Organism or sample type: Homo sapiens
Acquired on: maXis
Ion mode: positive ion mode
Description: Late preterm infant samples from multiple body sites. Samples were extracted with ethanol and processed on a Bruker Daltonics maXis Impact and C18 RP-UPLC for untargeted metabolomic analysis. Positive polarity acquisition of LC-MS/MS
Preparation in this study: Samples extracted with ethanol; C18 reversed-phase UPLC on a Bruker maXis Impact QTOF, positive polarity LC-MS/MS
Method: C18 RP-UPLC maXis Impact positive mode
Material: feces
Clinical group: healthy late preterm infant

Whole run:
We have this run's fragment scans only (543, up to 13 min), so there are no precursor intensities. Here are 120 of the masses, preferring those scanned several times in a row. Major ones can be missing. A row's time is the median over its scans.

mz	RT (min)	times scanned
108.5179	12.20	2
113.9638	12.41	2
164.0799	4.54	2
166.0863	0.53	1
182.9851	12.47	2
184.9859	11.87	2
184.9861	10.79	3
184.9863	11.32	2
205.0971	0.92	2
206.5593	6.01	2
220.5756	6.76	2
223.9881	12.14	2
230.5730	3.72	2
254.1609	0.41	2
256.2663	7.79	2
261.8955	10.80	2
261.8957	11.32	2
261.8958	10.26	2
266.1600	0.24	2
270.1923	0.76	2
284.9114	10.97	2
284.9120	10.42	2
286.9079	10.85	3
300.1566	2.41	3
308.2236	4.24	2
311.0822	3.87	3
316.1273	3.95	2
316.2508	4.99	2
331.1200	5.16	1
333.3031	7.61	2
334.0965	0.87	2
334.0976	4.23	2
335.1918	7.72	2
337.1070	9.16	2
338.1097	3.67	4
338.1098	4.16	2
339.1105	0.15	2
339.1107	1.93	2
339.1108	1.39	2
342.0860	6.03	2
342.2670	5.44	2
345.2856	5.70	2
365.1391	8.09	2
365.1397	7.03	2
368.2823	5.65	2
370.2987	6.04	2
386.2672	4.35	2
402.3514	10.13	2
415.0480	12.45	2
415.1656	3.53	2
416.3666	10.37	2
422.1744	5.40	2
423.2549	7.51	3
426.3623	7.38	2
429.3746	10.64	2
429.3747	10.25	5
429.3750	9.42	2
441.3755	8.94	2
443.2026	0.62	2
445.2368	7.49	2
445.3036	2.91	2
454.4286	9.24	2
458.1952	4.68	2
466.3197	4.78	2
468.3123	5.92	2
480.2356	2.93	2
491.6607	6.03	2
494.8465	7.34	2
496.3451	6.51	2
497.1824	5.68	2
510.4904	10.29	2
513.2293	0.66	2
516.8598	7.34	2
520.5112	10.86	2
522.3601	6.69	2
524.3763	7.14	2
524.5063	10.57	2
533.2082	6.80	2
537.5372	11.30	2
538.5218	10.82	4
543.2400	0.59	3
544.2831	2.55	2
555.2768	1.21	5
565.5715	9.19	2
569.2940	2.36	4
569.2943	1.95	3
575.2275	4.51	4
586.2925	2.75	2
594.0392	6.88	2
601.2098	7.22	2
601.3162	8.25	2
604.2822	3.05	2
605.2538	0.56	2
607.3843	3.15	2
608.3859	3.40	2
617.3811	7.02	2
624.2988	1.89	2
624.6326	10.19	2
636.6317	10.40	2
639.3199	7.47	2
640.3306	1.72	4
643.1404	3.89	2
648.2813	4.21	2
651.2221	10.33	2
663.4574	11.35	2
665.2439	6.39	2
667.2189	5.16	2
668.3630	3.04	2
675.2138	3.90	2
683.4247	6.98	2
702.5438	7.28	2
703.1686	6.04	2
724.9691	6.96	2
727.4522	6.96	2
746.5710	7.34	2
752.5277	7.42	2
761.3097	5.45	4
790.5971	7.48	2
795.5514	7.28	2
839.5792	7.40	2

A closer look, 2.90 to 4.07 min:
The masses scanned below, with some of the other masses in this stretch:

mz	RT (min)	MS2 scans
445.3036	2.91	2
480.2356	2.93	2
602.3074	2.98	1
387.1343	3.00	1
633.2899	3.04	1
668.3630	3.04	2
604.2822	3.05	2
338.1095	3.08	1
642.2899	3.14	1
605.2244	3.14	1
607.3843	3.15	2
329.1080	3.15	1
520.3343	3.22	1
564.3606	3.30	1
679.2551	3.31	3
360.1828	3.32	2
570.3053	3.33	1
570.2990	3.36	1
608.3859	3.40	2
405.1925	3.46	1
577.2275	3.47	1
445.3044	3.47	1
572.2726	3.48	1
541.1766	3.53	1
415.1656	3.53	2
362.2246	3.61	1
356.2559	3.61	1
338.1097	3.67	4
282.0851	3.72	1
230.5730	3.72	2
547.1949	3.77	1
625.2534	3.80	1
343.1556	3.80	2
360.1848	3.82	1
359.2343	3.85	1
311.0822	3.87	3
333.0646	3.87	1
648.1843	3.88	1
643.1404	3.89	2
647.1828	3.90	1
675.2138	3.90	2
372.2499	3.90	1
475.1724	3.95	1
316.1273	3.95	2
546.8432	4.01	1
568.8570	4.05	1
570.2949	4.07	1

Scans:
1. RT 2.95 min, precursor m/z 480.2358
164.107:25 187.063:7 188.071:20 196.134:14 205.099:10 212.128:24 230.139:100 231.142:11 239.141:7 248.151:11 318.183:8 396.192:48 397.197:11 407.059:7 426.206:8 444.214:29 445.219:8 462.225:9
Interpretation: C23H34N3O8+; most likely C23H33N3O8 as [M+H]+. No structure assigned. Class: Carboxylic acids and derivatives.
Candidates for C23H33N3O8 [M+H]+, with the chance of each: CC(C)CC(NCC(=O)C(O)C(O)C(O)CO)C(=O)NC(Cc1c[nH]c2ccccc12)C(=O)O (in silico), p=0.15; CCC(C)C(NCC(=O)C(O)C(O)C(O)CO)C(=O)NC(Cc1c[nH]c2ccccc12)C(=O)O (in silico), p=0.04; something else, p=0.81
Annotated peaks: 164.107 C10H14NO+; 188.071 C11H10NO2+; 196.134 C11H18NO2+; 205.099 C11H13N2O2+; 212.128 C11H18NO3+; 230.139 C11H20NO4+; 239.141 C12H19N2O3+; 248.151 C11H22NO5+; 318.183 C17H24N3O3+; 396.192 C22H26N3O4+; 426.206 C23H28N3O5+ loss of 3 H2O; 444.214 C23H30N3O6+ loss of 2 H2O; 462.225 C23H32N3O7+ loss of H2O

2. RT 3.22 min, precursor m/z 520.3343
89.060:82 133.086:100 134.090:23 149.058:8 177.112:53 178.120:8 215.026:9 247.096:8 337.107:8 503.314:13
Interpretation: [M+NH4]+ of C22H46O12: undecaethylene glycol, OCCOCCOCCOCCOCCOCCOCCOCCOCCOCCOCCO. Class: Organooxygen compounds.
Candidates for C22H46O12 [M+NH4]+, with the chance of each: undecaethylene glycol, OCCOCCOCCOCCOCCOCCOCCOCCOCCOCCOCCO, p=0.93; something else, p=0.07
Annotated peaks: 89.060 C4H9O2+ (*CCOCCO); 133.086 C6H13O3+ (*CCOCCOCCO); 177.112 C8H17O4+ (*CCOCCOCCOCCO); 247.096 C14H15O4+

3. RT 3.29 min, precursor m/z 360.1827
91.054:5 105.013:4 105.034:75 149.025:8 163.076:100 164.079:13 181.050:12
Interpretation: Tentatively Di(propylene glycol) dibenzoate, CC(COCC(C)OC(=O)c1ccccc1)OC(=O)c1ccccc1 (C20H22O5, [M+NH4]+).
Candidates for C20H22O5 [M+NH4]+, with the chance of each: Di(propylene glycol) dibenzoate, CC(COCC(C)OC(=O)c1ccccc1)OC(=O)c1ccccc1, p=0.62; 2-(2-benzoyloxypropoxy)propyl benzoate, CC(COC(=O)c1ccccc1)OCC(C)OC(=O)c1ccccc1, p=0.14; 2-(1-benzoyloxypropan-2-yloxy)propyl benzoate, CC(COC(=O)c1ccccc1)OC(C)COC(=O)c1ccccc1, p=0.06; 3-(3-benzoyloxypropoxy)propyl benzoate, O=C(OCCCOCCCOC(=O)c1ccccc1)c1ccccc1, p=0.04; something else, p=0.14
Annotated peaks: 91.054 C7H7+; 105.034 C7H5O+; 149.025 C8H5O3+; 163.076 C10H11O2+; 181.050 C9H9O4+

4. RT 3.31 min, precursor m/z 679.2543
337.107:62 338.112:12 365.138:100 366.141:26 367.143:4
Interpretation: Ion formula probably C38H40NaO10+. This ion alone may not settle the call.

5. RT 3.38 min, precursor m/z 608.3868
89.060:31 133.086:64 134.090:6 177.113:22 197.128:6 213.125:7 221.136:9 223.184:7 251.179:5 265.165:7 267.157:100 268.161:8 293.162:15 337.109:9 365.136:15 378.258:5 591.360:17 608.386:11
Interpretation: Ion formula C26H58NO14+; adduct and structure open. Class: Organooxygen compounds.
Annotated peaks: 89.060 C4H9O2+; 133.086 C6H13O3+; 177.113 C8H17O4+; 251.179 C19H23+; 265.165 C12H25O6+; 293.162 C13H25O7+; 591.360 C26H55O14+ loss of NH3; 608.386 C26H58NO14+ precursor

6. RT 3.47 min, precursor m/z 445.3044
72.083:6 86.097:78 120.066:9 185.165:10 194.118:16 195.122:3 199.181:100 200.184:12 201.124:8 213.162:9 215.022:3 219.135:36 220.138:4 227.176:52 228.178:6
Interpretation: C21H41N4O6+; most likely C21H40N4O6 as [M+H]+. No structure assigned. Class: Polypeptides.
Annotated peaks: 86.097 C5H12N+; 120.066 C4H10NO3+; 185.165 C10H21N2O+; 194.118 C11H16NO2+; 199.181 C11H23N2O+; 201.124 C9H17N2O3+; 213.162 C11H21N2O2+; 219.135 C9H19N2O4+; 227.176 C12H23N2O2+

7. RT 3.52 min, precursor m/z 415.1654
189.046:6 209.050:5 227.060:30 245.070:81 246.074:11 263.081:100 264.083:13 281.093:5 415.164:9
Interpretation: Ion formula probably C19H27O10+. May be an in-source fragment. Some main peaks are unassigned, so the spectrum may be mixed.

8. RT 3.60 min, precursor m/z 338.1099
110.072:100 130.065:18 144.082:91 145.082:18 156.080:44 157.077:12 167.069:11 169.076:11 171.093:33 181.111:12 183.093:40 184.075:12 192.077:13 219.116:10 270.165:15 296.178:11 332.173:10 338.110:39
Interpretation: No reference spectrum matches. Formula: undetermined. Fragments with one fitting formula: 144.082 C10H10N+.

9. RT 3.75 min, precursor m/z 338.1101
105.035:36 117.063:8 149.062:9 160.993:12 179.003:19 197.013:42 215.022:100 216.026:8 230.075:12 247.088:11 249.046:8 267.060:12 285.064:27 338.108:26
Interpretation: Ion formula probably C18H18NaO5+. The selected precursor is its M+1 isotope peak.

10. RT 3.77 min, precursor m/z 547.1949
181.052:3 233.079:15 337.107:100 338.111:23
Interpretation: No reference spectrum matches. Ranked ion formulas (unconfirmed): C26H31N2O11+ 0.09.

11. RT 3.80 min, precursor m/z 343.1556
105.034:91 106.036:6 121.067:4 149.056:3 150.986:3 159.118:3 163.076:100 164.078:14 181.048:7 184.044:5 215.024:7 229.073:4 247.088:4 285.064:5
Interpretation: [M+H]+ of C20H22O5; a weak lead is Di(propylene glycol) dibenzoate, CC(COCC(C)OC(=O)c1ccccc1)OC(=O)c1ccccc1 or something close to it. A better scan would help confirm this.
Candidates for C20H22O5 [M+H]+, with the chance of each: Di(propylene glycol) dibenzoate, CC(COCC(C)OC(=O)c1ccccc1)OC(=O)c1ccccc1, p=0.40; 2-(2-benzoyloxypropoxy)propyl benzoate, CC(COC(=O)c1ccccc1)OCC(C)OC(=O)c1ccccc1, p=0.11; 3-(3-benzoyloxypropoxy)propyl benzoate, O=C(OCCCOCCCOC(=O)c1ccccc1)c1ccccc1, p=0.11; 3-(2-benzoyloxypropoxy)propyl benzoate, CC(COCCCOC(=O)c1ccccc1)OC(=O)c1ccccc1, p=0.04; something else, p=0.34
Annotated peaks: 105.034 C7H5O+; 121.067 C8H9O+; 163.076 C10H11O2+

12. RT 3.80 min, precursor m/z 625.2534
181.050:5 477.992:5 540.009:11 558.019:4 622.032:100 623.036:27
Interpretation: Ion formula probably C30H41O14+. A better scan would help confirm this. Some main peaks are unassigned, so the spectrum may be mixed.

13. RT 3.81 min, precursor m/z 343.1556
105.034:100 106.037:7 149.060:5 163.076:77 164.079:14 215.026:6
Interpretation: Tentatively Di(propylene glycol) dibenzoate, CC(COCC(C)OC(=O)c1ccccc1)OC(=O)c1ccccc1 (C20H22O5, [M+H]+). Class: Benzene and substituted derivatives.
Candidates for C20H22O5 [M+H]+, with the chance of each: Di(propylene glycol) dibenzoate, CC(COCC(C)OC(=O)c1ccccc1)OC(=O)c1ccccc1, p=0.60; 2-(2-benzoyloxypropoxy)propyl benzoate, CC(COC(=O)c1ccccc1)OCC(C)OC(=O)c1ccccc1, p=0.11; 3-(3-benzoyloxypropoxy)propyl benzoate, O=C(OCCCOCCCOC(=O)c1ccccc1)c1ccccc1, p=0.10; 2-(1-benzoyloxypropan-2-yloxy)propyl benzoate, CC(COC(=O)c1ccccc1)OC(C)COC(=O)c1ccccc1, p=0.09; something else, p=0.10
Annotated peaks: 105.034 C7H5O+; 149.060 C9H9O2+; 163.076 C10H11O2+

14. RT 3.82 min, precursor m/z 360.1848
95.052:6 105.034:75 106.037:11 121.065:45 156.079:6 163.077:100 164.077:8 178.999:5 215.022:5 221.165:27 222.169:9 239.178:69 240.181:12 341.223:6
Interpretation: Ion formula probably C20H26NO5+. This ion alone may not settle the call.
Annotated peaks: 105.034 C7H5O+; 121.065 C8H9O+; 163.077 C10H11O2+

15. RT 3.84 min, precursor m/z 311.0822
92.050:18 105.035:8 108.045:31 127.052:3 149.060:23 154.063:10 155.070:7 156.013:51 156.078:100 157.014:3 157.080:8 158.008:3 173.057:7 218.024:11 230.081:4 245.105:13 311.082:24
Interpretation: Likely Sulfadimethoxine, COc1cc(NS(=O)(=O)c2ccc(N)cc2)nc(OC)n1 (C12H14N4O4S, [M+H]+). Class: Benzene and substituted derivatives.
Candidates for C12H14N4O4S [M+H]+, with the chance of each: Sulfadimethoxine, COc1cc(NS(=O)(=O)c2ccc(N)cc2)nc(OC)n1, p=0.78; sulphamoprine, COc1cc(OC)nc(NS(=O)(=O)c2ccc(N)cc2)n1, p=0.09; Sulfadoxine, COc1ncnc(NS(=O)(=O)c2ccc(N)cc2)c1OC, p=0.05; something else, p=0.08
Annotated peaks: 92.050 C6H6N+ (*c1ccc(N)cc1); 105.035 C7H5O+; 108.045 C6H6NO+; 149.060 C9H9O2+; 154.063 C6H8N3O2+ (*Nc1cc(OC)nc(OC)n1); 156.013 C6H6NO2S+ (*S(=O)(=O)c1ccc(N)cc1); 156.078 C6H10N3O2+ (*Nc1cc(OC)nc(OC)n1); 173.057 C6H9N2O4+; 218.024 C6H8N3O4S+ (*S(=O)(=O)Nc1cc(OC)nc(OC)n1); 245.105 C12H13N4O2+ loss of H2O2S; 311.082 C12H15N4O4S+ precursor

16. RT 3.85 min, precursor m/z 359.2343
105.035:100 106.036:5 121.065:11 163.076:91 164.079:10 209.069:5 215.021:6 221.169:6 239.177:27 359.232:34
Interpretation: Ion formula C21H31N2O3+; adduct and structure open. A better scan would help confirm this.
Annotated peaks: 105.035 C7H5O+; 121.065 C8H9O+; 163.076 C10H11O2+; 239.177 C13H23N2O2+; 359.232 C21H31N2O3+ precursor

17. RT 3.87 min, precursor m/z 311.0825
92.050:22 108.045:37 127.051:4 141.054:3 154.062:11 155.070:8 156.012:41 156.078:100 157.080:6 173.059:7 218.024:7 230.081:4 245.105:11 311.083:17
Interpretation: Likely Sulfadimethoxine, COc1cc(NS(=O)(=O)c2ccc(N)cc2)nc(OC)n1 (C12H14N4O4S, [M+H]+). Class: Benzene and substituted derivatives.
Candidates for C12H14N4O4S [M+H]+, with the chance of each: Sulfadimethoxine, COc1cc(NS(=O)(=O)c2ccc(N)cc2)nc(OC)n1, p=0.79; sulphamoprine, COc1cc(OC)nc(NS(=O)(=O)c2ccc(N)cc2)n1, p=0.09; Sulfadoxine, COc1ncnc(NS(=O)(=O)c2ccc(N)cc2)c1OC, p=0.05; something else, p=0.07
Annotated peaks: 92.050 C6H6N+ (*c1ccc(N)cc1); 108.045 C6H6NO+; 154.062 C6H8N3O2+ (*Nc1cc(OC)nc(OC)n1); 156.012 C6H6NO2S+ (*S(=O)(=O)c1ccc(N)cc1); 156.078 C6H10N3O2+ (*Nc1cc(OC)nc(OC)n1); 218.024 C6H8N3O4S+ (*S(=O)(=O)Nc1cc(OC)nc(OC)n1); 245.105 C12H13N4O2+ loss of H2O2S; 311.083 C12H15N4O4S+ precursor

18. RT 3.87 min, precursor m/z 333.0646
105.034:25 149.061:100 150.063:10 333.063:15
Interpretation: Comes out with scan 15, and together they fit one molecule, C12H14N4O4S, as [M+H]+ there and [M+Na]+ here. Likely Sulfadimethoxine, COc1cc(NS(=O)(=O)c2ccc(N)cc2)nc(OC)n1 (C12H14N4O4S, [M+Na]+). This ion alone may not settle the call.
Annotated peaks: 105.034 C7H5O+; 149.061 C9H9O2+; 333.063 C12H14N4NaO4S+ precursor

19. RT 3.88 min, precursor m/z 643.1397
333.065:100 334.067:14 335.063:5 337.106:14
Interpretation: Elutes with scan 15, and together they fit one molecule, C12H14N4O4S, as [M+H]+ there and [2M+Na]+ here. So this ion is probably C24H28N8NaO8S2+.

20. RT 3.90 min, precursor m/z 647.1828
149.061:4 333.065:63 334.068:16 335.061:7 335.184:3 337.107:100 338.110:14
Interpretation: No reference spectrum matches. Ranked ion formulas (unconfirmed): C27H35O18+ 0.35.

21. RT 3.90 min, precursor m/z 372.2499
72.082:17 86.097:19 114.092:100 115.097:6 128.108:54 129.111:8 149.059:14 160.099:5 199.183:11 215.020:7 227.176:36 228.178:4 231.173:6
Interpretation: C18H34N3O5+; most likely C18H33N3O5 as [M+H]+. No structure assigned.
Annotated peaks: 72.082 C4H10N+; 86.097 C5H12N+; 114.092 C6H12NO+; 128.108 C7H14NO+; 149.059 C9H9O2+; 227.176 C12H23N2O2+

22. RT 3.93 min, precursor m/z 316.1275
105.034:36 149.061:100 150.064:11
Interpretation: Likely Diethylene glycol dibenzoate, O=C(OCCOCCOC(=O)c1ccccc1)c1ccccc1 (C18H18O5, [M+H]+). The selected precursor is its M+1 isotope peak.

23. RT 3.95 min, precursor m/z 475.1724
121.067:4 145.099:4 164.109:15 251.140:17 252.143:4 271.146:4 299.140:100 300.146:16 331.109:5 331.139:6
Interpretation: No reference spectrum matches. Formula: undetermined. Neutral losses: C6H8O6 to 299.140.

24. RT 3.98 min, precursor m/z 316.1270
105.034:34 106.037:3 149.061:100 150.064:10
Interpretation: Likely Diethylene glycol dibenzoate, O=C(OCCOCCOC(=O)c1ccccc1)c1ccccc1 (C18H18O5, [M+H]+). The selected precursor is its M+1 isotope peak.

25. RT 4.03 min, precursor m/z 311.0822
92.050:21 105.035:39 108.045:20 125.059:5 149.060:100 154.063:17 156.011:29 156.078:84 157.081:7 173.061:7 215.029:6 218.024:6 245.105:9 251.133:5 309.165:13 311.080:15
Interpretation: Ion formula probably C12H15N4O4S+.
Annotated peaks: 92.050 C6H6N+; 105.035 C7H5O+; 108.045 C6H6NO+; 149.060 C9H9O2+; 154.063 C6H8N3O2+; 156.011 C6H6NO2S+; 156.078 C6H10N3O2+; 215.029 C11H7N2OS+; 218.024 C6H8N3O4S+ loss of C6H7N; 245.105 C12H13N4O2+ loss of H2O2S; 311.080 C12H15N4O4S+ precursor

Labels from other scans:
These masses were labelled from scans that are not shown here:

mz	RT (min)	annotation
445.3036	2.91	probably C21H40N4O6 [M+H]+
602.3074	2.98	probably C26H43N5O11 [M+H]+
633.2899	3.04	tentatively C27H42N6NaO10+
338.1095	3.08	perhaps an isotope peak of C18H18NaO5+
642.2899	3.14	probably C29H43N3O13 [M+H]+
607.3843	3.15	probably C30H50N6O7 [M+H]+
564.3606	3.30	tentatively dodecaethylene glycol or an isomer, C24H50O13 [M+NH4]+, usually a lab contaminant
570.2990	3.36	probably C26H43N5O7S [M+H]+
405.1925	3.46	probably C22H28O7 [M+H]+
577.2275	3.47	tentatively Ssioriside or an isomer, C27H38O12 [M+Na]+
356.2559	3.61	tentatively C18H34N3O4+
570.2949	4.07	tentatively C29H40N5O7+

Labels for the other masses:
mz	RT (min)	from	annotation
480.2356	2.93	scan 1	probably C23H33N3O8 [M+H]+
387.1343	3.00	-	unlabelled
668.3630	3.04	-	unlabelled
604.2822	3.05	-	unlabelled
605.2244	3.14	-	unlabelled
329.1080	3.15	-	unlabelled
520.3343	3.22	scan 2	undecaethylene glycol, C22H46O12 [M+NH4]+, usually a lab contaminant
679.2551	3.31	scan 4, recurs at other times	tentatively C38H40NaO10+ (perhaps background, or a peak's tail)
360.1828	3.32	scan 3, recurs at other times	tentatively Di(propylene glycol) dibenzoate, C20H22O5 [M+NH4]+, usually a lab contaminant (perhaps background, or a peak's tail)
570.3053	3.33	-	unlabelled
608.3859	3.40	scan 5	C26H58NO14+
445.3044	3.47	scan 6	probably C21H40N4O6 [M+H]+
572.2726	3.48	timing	probably [M+NH4]+ of the molecule that gives 577.2275 (tentatively Ssioriside or an isomer)
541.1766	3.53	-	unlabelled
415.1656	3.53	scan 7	tentatively C19H27O10+ (the spectrum may be mixed)
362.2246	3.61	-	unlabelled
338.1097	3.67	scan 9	perhaps an isotope peak of C18H18NaO5+
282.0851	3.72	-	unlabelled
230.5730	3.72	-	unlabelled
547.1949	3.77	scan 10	unlabelled
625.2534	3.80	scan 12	tentatively C30H41O14+ (the spectrum may be mixed)
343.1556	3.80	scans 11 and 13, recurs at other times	tentatively Di(propylene glycol) dibenzoate or an isomer, C20H22O5 [M+H]+, usually a lab contaminant (perhaps background, or a peak's tail)
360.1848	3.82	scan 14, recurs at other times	tentatively C20H26NO5+ (perhaps background, or a peak's tail)
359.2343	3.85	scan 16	probably C21H31N2O3+
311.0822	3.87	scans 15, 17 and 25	likely Sulfadimethoxine, C12H14N4O4S [M+H]+, often an added standard
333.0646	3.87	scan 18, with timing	probably [M+Na]+ of the molecule that gives 311.0822 (likely Sulfadimethoxine), often an added standard
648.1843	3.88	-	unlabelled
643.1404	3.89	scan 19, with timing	probably [2M+Na]+ of the molecule that gives 311.0822 (likely Sulfadimethoxine), often an added standard
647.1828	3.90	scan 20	unlabelled
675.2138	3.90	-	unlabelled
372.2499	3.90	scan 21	probably C18H33N3O5 [M+H]+
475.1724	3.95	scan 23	unlabelled
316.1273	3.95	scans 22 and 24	perhaps an isotope peak of C18H19O5+
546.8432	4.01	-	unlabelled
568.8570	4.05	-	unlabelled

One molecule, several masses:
- At 3.47 min, 2 masses probably come from one molecule, tentatively Ssioriside or an isomer (C27H38O12): 577.2275 [M+Na]+ and 572.2726 [M+NH4]+.
- At 3.87 min, 3 masses probably come from one molecule, likely Sulfadimethoxine (C12H14N4O4S), often an added standard: 311.0822 [M+H]+, 333.0646 [M+Na]+ and 643.1404 [2M+Na]+.